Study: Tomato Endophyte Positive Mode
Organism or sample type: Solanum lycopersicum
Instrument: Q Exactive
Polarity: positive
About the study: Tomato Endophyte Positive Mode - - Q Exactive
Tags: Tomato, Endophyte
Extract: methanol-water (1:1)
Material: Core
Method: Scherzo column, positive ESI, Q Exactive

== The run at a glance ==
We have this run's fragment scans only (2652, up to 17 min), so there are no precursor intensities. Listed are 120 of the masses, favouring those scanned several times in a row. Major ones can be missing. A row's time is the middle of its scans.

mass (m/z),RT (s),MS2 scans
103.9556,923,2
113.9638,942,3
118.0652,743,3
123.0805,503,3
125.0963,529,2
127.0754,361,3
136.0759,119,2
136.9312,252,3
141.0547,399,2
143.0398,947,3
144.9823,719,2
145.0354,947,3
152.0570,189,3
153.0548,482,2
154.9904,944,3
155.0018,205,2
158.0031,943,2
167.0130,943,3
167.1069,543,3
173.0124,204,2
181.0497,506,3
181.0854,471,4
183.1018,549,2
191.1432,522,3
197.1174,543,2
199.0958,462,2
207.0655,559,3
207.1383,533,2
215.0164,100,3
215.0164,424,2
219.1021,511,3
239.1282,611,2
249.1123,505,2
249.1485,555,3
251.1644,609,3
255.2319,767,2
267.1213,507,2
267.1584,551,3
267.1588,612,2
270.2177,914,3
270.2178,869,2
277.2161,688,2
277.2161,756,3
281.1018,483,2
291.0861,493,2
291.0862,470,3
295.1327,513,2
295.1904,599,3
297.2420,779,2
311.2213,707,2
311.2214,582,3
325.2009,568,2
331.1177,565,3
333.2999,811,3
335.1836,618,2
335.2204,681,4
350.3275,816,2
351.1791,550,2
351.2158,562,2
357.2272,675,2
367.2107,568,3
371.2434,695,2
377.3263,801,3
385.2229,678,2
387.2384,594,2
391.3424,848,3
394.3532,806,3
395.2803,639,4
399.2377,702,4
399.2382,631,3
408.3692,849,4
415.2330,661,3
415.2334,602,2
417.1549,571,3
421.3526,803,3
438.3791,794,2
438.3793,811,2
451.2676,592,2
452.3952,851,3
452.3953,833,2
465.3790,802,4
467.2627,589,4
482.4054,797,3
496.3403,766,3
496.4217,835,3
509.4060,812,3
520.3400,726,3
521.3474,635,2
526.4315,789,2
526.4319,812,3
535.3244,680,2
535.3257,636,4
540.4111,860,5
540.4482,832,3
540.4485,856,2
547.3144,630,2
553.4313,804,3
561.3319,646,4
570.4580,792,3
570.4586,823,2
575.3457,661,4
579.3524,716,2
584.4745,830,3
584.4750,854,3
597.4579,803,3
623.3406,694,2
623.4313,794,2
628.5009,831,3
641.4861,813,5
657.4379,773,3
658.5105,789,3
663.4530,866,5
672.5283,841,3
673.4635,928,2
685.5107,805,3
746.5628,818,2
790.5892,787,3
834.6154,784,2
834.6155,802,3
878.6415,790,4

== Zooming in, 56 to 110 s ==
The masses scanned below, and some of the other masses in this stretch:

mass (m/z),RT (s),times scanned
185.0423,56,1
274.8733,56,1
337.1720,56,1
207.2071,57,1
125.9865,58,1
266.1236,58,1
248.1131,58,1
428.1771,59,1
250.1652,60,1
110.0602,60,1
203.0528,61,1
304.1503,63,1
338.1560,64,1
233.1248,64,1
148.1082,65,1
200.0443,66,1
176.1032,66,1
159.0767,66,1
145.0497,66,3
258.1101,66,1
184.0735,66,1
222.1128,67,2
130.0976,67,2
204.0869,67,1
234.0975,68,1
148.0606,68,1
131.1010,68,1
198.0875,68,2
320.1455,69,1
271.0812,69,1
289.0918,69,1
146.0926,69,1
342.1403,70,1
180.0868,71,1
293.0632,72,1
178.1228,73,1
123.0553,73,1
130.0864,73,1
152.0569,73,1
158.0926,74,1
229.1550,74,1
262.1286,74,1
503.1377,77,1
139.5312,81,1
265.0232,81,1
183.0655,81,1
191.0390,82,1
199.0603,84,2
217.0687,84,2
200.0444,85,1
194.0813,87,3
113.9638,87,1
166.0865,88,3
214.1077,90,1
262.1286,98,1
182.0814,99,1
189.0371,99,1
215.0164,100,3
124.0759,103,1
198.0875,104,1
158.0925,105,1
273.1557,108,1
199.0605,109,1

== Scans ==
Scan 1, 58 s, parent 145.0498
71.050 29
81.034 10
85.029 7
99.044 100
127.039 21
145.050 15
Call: The ion is C6H9O4+. (p = 1.00).
Fragment ions:
  145.050 C6H9O4+ precursor
  127.039 C6H7O3+
  99.044 C5H7O2+
  85.029 C4H5O2+
  81.034 C5H5O+
  71.050 C4H7O+

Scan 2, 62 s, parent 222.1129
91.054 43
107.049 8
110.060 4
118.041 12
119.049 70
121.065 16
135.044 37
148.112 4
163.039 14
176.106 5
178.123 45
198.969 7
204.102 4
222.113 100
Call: The ion is C12H16NO3+. (p = 1.00).
Fragment ions:
  222.113 C12H16NO3+ precursor
  204.102 C12H14NO2+
  178.123 C11H16NO+
  163.039 C9H7O3+
  148.112 C10H14N+
  135.044 C8H7O2+
  121.065 C8H9O+
  119.049 C8H7O+
  118.041 C8H6O+•
  110.060 C6H8NO+
  107.049 C7H7O+
  91.054 C7H7+

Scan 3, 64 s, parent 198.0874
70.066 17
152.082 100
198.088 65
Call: C8H12N3O3+; most likely C8H11N3O3 as [M+H]+. No structure assigned. (p = 0.95). Likely class: Carboxylic acids and derivatives.
Possible structures for C8H11N3O3 [M+H]+ (probability):
  N-Acetylhistidine, CC(=O)NC(Cc1cnc[nH]1)C(=O)O (15%)
  other (85%)
Fragment ions:
  198.088 C8H12N3O3+ precursor
  152.082 C7H10N3O+
  70.066 C4H8N+

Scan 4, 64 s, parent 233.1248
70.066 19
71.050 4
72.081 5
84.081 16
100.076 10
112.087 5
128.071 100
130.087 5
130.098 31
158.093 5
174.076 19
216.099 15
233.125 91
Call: Level 3: related to the [M+H]+ ion of Octopine, CC(NC(CCCN=C(N)N)C(=O)O)C(=O)O, with -CH2 (-14.0157 Da). Likely C8H16N4O4, observed as [M+H]+. Likely change: one CH2 fewer (demethylated form or lower homolog). Treat the relationship as a lead only.
Fragment ions:
  233.125 C8H17N4O4+ precursor
  216.099 C8H14N3O4+
  174.076 C7H12NO4+
  158.093 C6H12N3O2+
  130.098 C5H12N3O+
  130.087 C6H12NO2+
  128.071 C6H10NO2+
  112.087 C5H10N3+
  100.076 C5H10NO+
  84.081 C5H10N+
  72.081 C4H10N+
  70.066 C4H8N+

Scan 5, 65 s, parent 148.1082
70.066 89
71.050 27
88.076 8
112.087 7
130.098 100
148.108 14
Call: Likely 2-(4,4-dihydroxybutyl)guanidine, NC(N)=NCCCC(O)O (C5H13N3O2, [M+H]+). (p = 0.72).
Possible structures for C5H13N3O2 [M+H]+ (probability):
  2-(4,4-dihydroxybutyl)guanidine, NC(N)=NCCCC(O)O (72%)
  other (28%)
Fragment ions:
  148.108 C5H14N3O2+ precursor
  130.098 C5H12N3O+
  112.087 C5H10N3+
  88.076 C4H10NO+
  71.050 C4H7O+
  70.066 C4H8N+

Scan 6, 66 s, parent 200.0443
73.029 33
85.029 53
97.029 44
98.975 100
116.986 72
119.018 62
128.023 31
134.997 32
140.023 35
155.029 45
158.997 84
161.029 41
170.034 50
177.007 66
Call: Probably not a sample metabolite as such: calcium adduct ion, CaC4H13N2O3Na+. (p = 0.63)

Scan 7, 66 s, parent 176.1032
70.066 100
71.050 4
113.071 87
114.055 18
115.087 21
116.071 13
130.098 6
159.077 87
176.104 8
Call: Level 2: Citrulline | C6H13N3O3 | [M+H]+ | O=C(N)NCCCC(N)C(=O)O Stereochemistry is not determined. (Organic acids and derivatives / Carboxylic acids and derivatives).
Fragment ions:
  176.104 C6H14N3O3+ precursor
  159.077 C6H11N2O3+
  130.098 C5H12N3O+
  116.071 C5H10NO2+ (*CCCC(N)C(=O)O)
  115.087 C5H11N2O+
  114.055 C5H8NO2+
  113.071 C5H9N2O+
  70.066 C4H8N+

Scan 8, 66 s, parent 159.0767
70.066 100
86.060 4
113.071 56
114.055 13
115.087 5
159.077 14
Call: Comes out with scan 7, and the two masses fit one molecule, C6H13N3O3, as [M+H]+ there and [M+H-NH3]+ here. The ion is then C6H11N2O3+.
Fragment ions:
  159.077 C6H11N2O3+ precursor
  115.087 C5H11N2O+
  114.055 C5H8NO2+
  113.071 C5H9N2O+
  86.060 C4H8NO+
  70.066 C4H8N+

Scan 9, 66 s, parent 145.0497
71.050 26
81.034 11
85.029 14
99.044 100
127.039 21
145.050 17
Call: The ion is C6H9O4+. (p = 1.00).
Fragment ions:
  145.050 C6H9O4+ precursor
  127.039 C6H7O3+
  99.044 C5H7O2+
  85.029 C4H5O2+
  81.034 C5H5O+
  71.050 C4H7O+

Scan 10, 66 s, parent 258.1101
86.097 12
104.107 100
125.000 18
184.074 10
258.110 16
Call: Formula candidates: C8H21NO6P+ 0.69; C10H21KNO4+ 0.13; C13H17NNaO3+ 0.08. If C8H21NO6P+: peaks explained: 184.074 C5H15NO4P+, 125.000 C2H6O4P+, 104.107 C5H14NO+, 86.097 C5H12N+. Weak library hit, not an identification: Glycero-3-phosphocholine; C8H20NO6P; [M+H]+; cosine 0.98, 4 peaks.

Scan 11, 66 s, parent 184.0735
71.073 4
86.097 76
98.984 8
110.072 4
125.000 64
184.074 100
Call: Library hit: Phosphocholine; C5H15NO4P; [M]+; C[N+](C)(C)CCOP(=O)(O)O.
Fragment ions:
  184.074 C5H15NO4P+ precursor
  125.000 C2H6O4P+
  98.984 H4O4P+
  86.097 C5H12N+

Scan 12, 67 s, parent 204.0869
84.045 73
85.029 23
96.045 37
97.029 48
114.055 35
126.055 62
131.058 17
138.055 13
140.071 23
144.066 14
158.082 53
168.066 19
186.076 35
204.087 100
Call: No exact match. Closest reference: Glucosamine, NC1C(O)OC(CO)C(O)C1O ([M+H-H2O]+ 162.0761), shifted by +42.0106 (+C2H2O). That gives C8H14NO5+. The scaffold is a hypothesis.
Fragment ions:
  204.087 C8H14NO5+ precursor
  186.076 C8H12NO4+
  168.066 C8H10NO3+
  158.082 C7H12NO3+
  144.066 C6H10NO3+
  140.071 C7H10NO2+
  138.055 C7H8NO2+
  126.055 C6H8NO2+
  114.055 C5H8NO2+
  97.029 C5H5O2+
  96.045 C5H6NO+
  85.029 C4H5O2+
  84.045 C4H6NO+

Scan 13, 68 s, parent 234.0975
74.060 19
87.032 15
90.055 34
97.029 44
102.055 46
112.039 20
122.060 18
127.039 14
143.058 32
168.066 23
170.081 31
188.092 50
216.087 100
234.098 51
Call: The ion is C9H16NO6+. (p = 1.00). Likely class: Carboxylic acids and derivatives.
Fragment ions:
  234.098 C9H16NO6+ precursor
  216.087 C9H14NO5+
  188.092 C8H14NO4+
  170.081 C8H12NO3+
  168.066 C8H10NO3+
  127.039 C6H7O3+
  122.060 C7H8NO+
  112.039 C5H6NO2+
  102.055 C4H8NO2+
  97.029 C5H5O2+
  90.055 C3H8NO2+
  74.060 C3H8NO+

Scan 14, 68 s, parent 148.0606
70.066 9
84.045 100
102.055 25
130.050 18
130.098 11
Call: C5H9NO4, seen as [M+H]+; assigned to glutamic acid, NC(CCC(=O)O)C(=O)O. (p = 0.92).
Possible structures for C5H9NO4 [M+H]+ (probability):
  glutamic acid, NC(CCC(=O)O)C(=O)O (92%)
  other (8%)
Fragment ions:
  130.050 C5H8NO3+
  102.055 C4H8NO2+
  84.045 C4H6NO+
  70.066 C4H8N+

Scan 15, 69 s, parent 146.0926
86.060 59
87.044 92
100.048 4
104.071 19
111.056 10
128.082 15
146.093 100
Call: 4-guanidinobutanoic acid, C5H11N3O2, [M+H]+, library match (level 2). SMILES N=C(N)NCCCC(=O)O A positional isomer or stereoisomer could give the same spectrum.
Fragment ions:
  146.093 C5H12N3O2+ precursor
  128.082 C5H10N3O+
  111.056 C5H7N2O+
  104.071 C4H10NO2+
  87.044 C4H7O2+ (*CCCC(=O)O)
  86.060 C4H8NO+

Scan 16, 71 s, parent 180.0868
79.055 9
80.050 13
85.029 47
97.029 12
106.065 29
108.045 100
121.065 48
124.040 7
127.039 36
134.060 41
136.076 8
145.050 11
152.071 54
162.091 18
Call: Best ion formula, uncertain: C6H14NO5+. (p = 0.84).
Possible structures for C6H13NO5 [M+H]+ (probability):
  2-amino-6-(hydroxymethyl)oxane-3,4,5-triol, NC1OC(CO)C(O)C(O)C1O (32%)
  Scyllo-inosamine, NC1C(O)C(O)C(O)C(O)C1O (5%)
  2-amino-5-[(1R)-1,2-dihydroxyethyl]oxolane-3,4-diol, NC1OC(C(O)CO)C(O)C1O (3%)
  other (60%)
Fragment ions:
  145.050 C6H9O4+
  127.039 C6H7O3+
  108.045 C6H6NO+
  97.029 C5H5O2+
  85.029 C4H5O2+
  80.050 C5H6N+

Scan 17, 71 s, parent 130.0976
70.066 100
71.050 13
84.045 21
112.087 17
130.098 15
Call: Elutes with scan 5, and together they fit one molecule, C5H13N3O2, as [M+H]+ there and [M+H-H2O]+ here. That would make the ion C5H12N3O+.
Possible structures for C5H11N3O [M+H]+ (probability):
  4-guanidinobutanal, N=C(N)NCCCC=O (30%)
  2-hydroxypyrrolidine-1-carboximidamide, N=C(N)N1CCCC1O (15%)
  other (55%)
Fragment ions:
  130.098 C5H12N3O+ precursor
  112.087 C5H10N3+
  84.045 C4H6NO+
  71.050 C4H7O+
  70.066 C4H8N+

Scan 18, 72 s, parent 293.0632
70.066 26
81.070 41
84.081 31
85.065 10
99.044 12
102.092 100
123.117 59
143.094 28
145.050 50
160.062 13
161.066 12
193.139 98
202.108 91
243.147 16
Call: Small ions: 102.092 C5H12NO+, 99.044 C5H7O2+, 85.065 C5H9O+, 84.081 C5H10N+, 81.070 C6H9+, 70.066 C4H8N+. No formula scored well. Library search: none.

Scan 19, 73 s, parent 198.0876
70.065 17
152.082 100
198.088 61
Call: C8H12N3O3+; most likely C8H11N3O3 as [M+H]+. No structure assigned. (p = 0.95). Likely class: Carboxylic acids and derivatives.
Possible structures for C8H11N3O3 [M+H]+ (probability):
  N-Acetylhistidine, CC(=O)NC(Cc1cnc[nH]1)C(=O)O (15%)
  other (85%)
Fragment ions:
  198.088 C8H12N3O3+ precursor
  152.082 C7H10N3O+
  70.065 C4H8N+

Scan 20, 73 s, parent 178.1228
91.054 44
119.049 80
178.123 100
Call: The ion is C11H16NO+. (p = 0.99).
Fragment ions:
  178.123 C11H16NO+ precursor
  119.049 C8H7O+
  91.054 C7H7+

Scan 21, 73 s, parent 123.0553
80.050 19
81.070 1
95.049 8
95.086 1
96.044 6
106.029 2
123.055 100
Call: Tentatively Nicotinamide, NC(=O)c1cccnc1 (C6H6N2O, [M+H]+). (p = 0.51). Likely class: Pyridines and derivatives.
Possible structures for C6H6N2O [M+H]+ (probability):
  Nicotinamide, NC(=O)c1cccnc1 (51%)
  other (49%)
Fragment ions:
  123.055 C6H7N2O+ precursor
  106.029 C6H4NO+
  96.044 C5H6NO+
  80.050 C5H6N+

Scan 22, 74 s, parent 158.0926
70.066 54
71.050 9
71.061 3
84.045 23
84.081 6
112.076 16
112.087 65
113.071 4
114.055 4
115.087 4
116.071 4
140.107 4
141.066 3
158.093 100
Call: C6H12N3O2+; most likely C6H11N3O2 as [M+H]+. No structure assigned. (p = 0.81).
Fragment ions:
  158.093 C6H12N3O2+ precursor
  141.066 C6H9N2O2+
  116.071 C5H10NO2+
  115.087 C5H11N2O+
  114.055 C5H8NO2+
  113.071 C5H9N2O+
  112.087 C5H10N3+
  84.081 C5H10N+
  84.045 C4H6NO+
  71.061 C3H7N2+
  71.050 C4H7O+
  70.066 C4H8N+

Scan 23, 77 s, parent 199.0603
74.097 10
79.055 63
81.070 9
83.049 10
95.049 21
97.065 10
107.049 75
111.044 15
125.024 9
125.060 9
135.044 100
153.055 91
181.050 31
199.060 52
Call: The ion is C9H11O5+. (p = 1.00).
Fragment ions:
  199.060 C9H11O5+ precursor
  181.050 C9H9O4+
  153.055 C8H9O3+
  135.044 C8H7O2+
  125.060 C7H9O2+
  125.024 C6H5O3+
  111.044 C6H7O2+
  107.049 C7H7O+
  97.065 C6H9O+
  95.049 C6H7O+
  83.049 C5H7O+
  81.070 C6H9+
  79.055 C6H7+

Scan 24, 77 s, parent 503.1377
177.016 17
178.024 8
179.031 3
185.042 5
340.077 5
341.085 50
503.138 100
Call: C19H28NaO14+; most likely C19H28O14 as [M+Na]+. No structure assigned. (p = 0.99).
Possible structures for C19H28O14 [M+Na]+ (probability):
  COc1cc(O)cc(OC2OC(CO)C(O)C(O)C2O)c1OC1OC(CO)C(O)C(O)C1O (in silico) (11%)
  COc1c(OC2OC(CO)C(O)C(O)C2O)ccc(OC2OC(CO)C(O)C(O)C2O)c1O (in silico) (4%)
  COc1cc(OC2OC(CO)C(O)C(O)C2O)cc(O)c1OC1OC(CO)C(O)C(O)C1O (in silico) (4%)
  other (81%)
Fragment ions:
  503.138 C19H28NaO14+ precursor
  341.085 C13H18NaO9+
  340.077 C13H17NaO9+•
  185.042 C6H10NaO5+
  179.031 C7H8NaO4+
  178.024 C7H7NaO4+•
  177.016 C7H6NaO4+

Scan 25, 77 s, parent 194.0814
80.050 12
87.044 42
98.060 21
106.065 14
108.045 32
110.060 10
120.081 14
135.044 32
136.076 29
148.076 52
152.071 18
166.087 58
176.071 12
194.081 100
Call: The ion is C10H12NO3+. (p = 1.00).
Possible structures (probability):
  4-[2-formyl-5-(hydroxymethyl)pyrrol-1-yl]butanoic acid, O=Cc1ccc(CO)n1CCCC(=O)O as [M+H-H2O]+ (19%)
  CCC1C(=O)OCc2ccc(C=O)n21 as [M+H]+ (4%)
  other (77%)
Fragment ions:
  194.081 C10H12NO3+ precursor
  176.071 C10H10NO2+
  166.087 C9H12NO2+
  152.071 C8H10NO2+
  148.076 C9H10NO+
  136.076 C8H10NO+
  135.044 C8H7O2+
  120.081 C8H10N+
  110.060 C6H8NO+
  108.045 C6H6NO+
  106.065 C7H8N+
  98.060 C5H8NO+
  87.044 C4H7O2+
  80.050 C5H6N+

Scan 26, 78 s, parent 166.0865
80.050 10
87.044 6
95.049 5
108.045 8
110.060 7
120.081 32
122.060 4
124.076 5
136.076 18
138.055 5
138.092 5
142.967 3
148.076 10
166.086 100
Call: The ion is C9H12NO2+. (p = 0.99).
Fragment ions:
  166.086 C9H12NO2+ precursor
  148.076 C9H10NO+
  138.092 C8H12NO+
  138.055 C7H8NO2+
  136.076 C8H10NO+
  124.076 C7H10NO+
  122.060 C7H8NO+
  120.081 C8H10N+
  110.060 C6H8NO+
  108.045 C6H6NO+
  95.049 C6H7O+
  87.044 C4H7O2+
  80.050 C5H6N+

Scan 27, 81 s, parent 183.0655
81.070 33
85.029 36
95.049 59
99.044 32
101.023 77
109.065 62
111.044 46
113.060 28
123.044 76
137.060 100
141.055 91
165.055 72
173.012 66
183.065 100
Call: The ion is C9H11O4+. (p = 0.99).
Fragment ions:
  183.065 C9H11O4+ precursor
  165.055 C9H9O3+
  141.055 C7H9O3+
  137.060 C8H9O2+
  123.044 C7H7O2+
  113.060 C6H9O2+
  111.044 C6H7O2+
  109.065 C7H9O+
  101.023 C4H5O3+
  99.044 C5H7O2+
  95.049 C6H7O+
  85.029 C4H5O2+
  81.070 C6H9+

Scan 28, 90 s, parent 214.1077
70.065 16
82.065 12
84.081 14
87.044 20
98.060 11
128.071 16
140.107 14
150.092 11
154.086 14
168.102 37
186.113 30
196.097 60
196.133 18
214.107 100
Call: The ion is C10H16NO4+. (p = 1.00).
Fragment ions:
  214.107 C10H16NO4+ precursor
  196.097 C10H14NO3+
  186.113 C9H16NO3+
  168.102 C9H14NO2+
  154.086 C8H12NO2+
  150.092 C9H12NO+
  140.107 C8H14NO+
  128.071 C6H10NO2+
  98.060 C5H8NO+
  87.044 C4H7O2+
  84.081 C5H10N+
  82.065 C5H8N+
  70.065 C4H8N+

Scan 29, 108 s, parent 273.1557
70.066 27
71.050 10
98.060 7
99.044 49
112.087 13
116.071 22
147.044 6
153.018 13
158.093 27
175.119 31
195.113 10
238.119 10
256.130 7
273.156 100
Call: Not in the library, but it fragments like a known compound (CCC=CC(=O)NC(CCCNC(=N)N)C(=O)O) offset by +15.9949 = +O. Ion C11H21N4O4+, neutral C11H20N4O4. Treat the relationship as a lead only.
Fragment ions:
  273.156 C11H21N4O4+ precursor
  256.130 C11H18N3O4+
  195.113 C10H15N2O2+
  175.119 C6H15N4O2+
  158.093 C6H12N3O2+
  116.071 C5H10NO2+
  112.087 C5H10N3+
  99.044 C5H7O2+
  98.060 C5H8NO+
  71.050 C4H7O+
  70.066 C4H8N+

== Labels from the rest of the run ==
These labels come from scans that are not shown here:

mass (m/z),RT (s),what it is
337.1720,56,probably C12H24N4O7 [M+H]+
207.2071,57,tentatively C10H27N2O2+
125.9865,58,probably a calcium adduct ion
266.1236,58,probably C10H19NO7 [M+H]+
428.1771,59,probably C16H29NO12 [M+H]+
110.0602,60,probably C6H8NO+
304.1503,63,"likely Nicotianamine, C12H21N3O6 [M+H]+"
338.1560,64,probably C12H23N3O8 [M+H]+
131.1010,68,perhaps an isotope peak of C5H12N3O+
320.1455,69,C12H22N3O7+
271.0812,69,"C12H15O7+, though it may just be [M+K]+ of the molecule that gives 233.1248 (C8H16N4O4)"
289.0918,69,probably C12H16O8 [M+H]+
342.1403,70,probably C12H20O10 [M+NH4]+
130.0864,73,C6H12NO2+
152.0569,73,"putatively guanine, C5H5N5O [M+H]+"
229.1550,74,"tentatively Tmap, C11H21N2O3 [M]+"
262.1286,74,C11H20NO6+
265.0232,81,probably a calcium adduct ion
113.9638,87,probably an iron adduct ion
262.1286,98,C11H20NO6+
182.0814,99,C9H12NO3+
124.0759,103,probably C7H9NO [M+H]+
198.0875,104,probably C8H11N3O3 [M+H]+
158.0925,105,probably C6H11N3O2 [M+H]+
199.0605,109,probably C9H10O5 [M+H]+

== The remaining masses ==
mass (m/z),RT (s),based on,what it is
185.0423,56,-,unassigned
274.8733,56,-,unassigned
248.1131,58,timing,probably [M+H-H2O]+ of the molecule that gives 266.1236 (C10H19NO7)
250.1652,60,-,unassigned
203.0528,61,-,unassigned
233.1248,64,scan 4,probably C8H16N4O4 [M+H]+
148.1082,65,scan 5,"likely 2-(4,4-dihydroxybutyl)guanidine, C5H13N3O2 [M+H]+"
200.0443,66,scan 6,probably a calcium adduct ion
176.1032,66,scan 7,"putatively Citrulline, C6H13N3O3 [M+H]+"
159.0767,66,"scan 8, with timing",probably [M+H-NH3]+ of the molecule that gives 176.1032 (putatively Citrulline)
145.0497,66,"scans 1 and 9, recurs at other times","C6H9O4+ (perhaps background, or a peak's tail)"
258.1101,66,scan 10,unassigned
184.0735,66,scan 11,"putatively Phosphocholine, C5H15NO4P [M]+"
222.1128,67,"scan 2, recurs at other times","C12H16NO3+ (perhaps background, or a peak's tail)"
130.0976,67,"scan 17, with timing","probably [M+H-H2O]+ of the molecule that gives 148.1082 (likely 2-(4,4-dihydroxybutyl)guanidine)"
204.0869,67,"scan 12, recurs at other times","C8H14NO5+ (perhaps background, or a peak's tail)"
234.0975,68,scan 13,C9H16NO6+
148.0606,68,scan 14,"glutamic acid, C5H9NO4 [M+H]+"
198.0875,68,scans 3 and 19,probably C8H11N3O3 [M+H]+
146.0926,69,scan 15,"putatively 4-guanidinobutanoic acid, C5H11N3O2 [M+H]+"
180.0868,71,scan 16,tentatively C6H14NO5+
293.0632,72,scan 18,unassigned
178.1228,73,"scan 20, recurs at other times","C11H16NO+ (perhaps background, or a peak's tail)"
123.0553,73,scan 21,"tentatively Nicotinamide, C6H6N2O [M+H]+"
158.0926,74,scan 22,probably C6H11N3O2 [M+H]+
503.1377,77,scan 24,probably C19H28O14 [M+Na]+
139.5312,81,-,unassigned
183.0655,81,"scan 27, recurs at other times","C9H11O4+ (perhaps background, or a peak's tail)"
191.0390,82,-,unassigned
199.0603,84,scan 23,C9H11O5+
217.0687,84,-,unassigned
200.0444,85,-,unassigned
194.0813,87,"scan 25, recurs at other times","C10H12NO3+ (perhaps background, or a peak's tail)"
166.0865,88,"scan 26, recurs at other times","C9H12NO2+ (perhaps background, or a peak's tail)"
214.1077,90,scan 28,C10H16NO4+
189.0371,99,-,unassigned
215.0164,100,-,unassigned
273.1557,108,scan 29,C11H21N4O4+

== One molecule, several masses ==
- At 58 s, 2 masses probably come from one molecule, C10H19NO7: 266.1236 [M+H]+ and 248.1131 [M+H-H2O]+.
- At 65 s, 2 masses probably come from one molecule, likely 2-(4,4-dihydroxybutyl)guanidine (C5H13N3O2): 148.1082 [M+H]+ and 130.0976 [M+H-H2O]+.
- At 66 s, 2 masses probably come from one molecule, putatively Citrulline (C6H13N3O3): 176.1032 [M+H]+ and 159.0767 [M+H-NH3]+.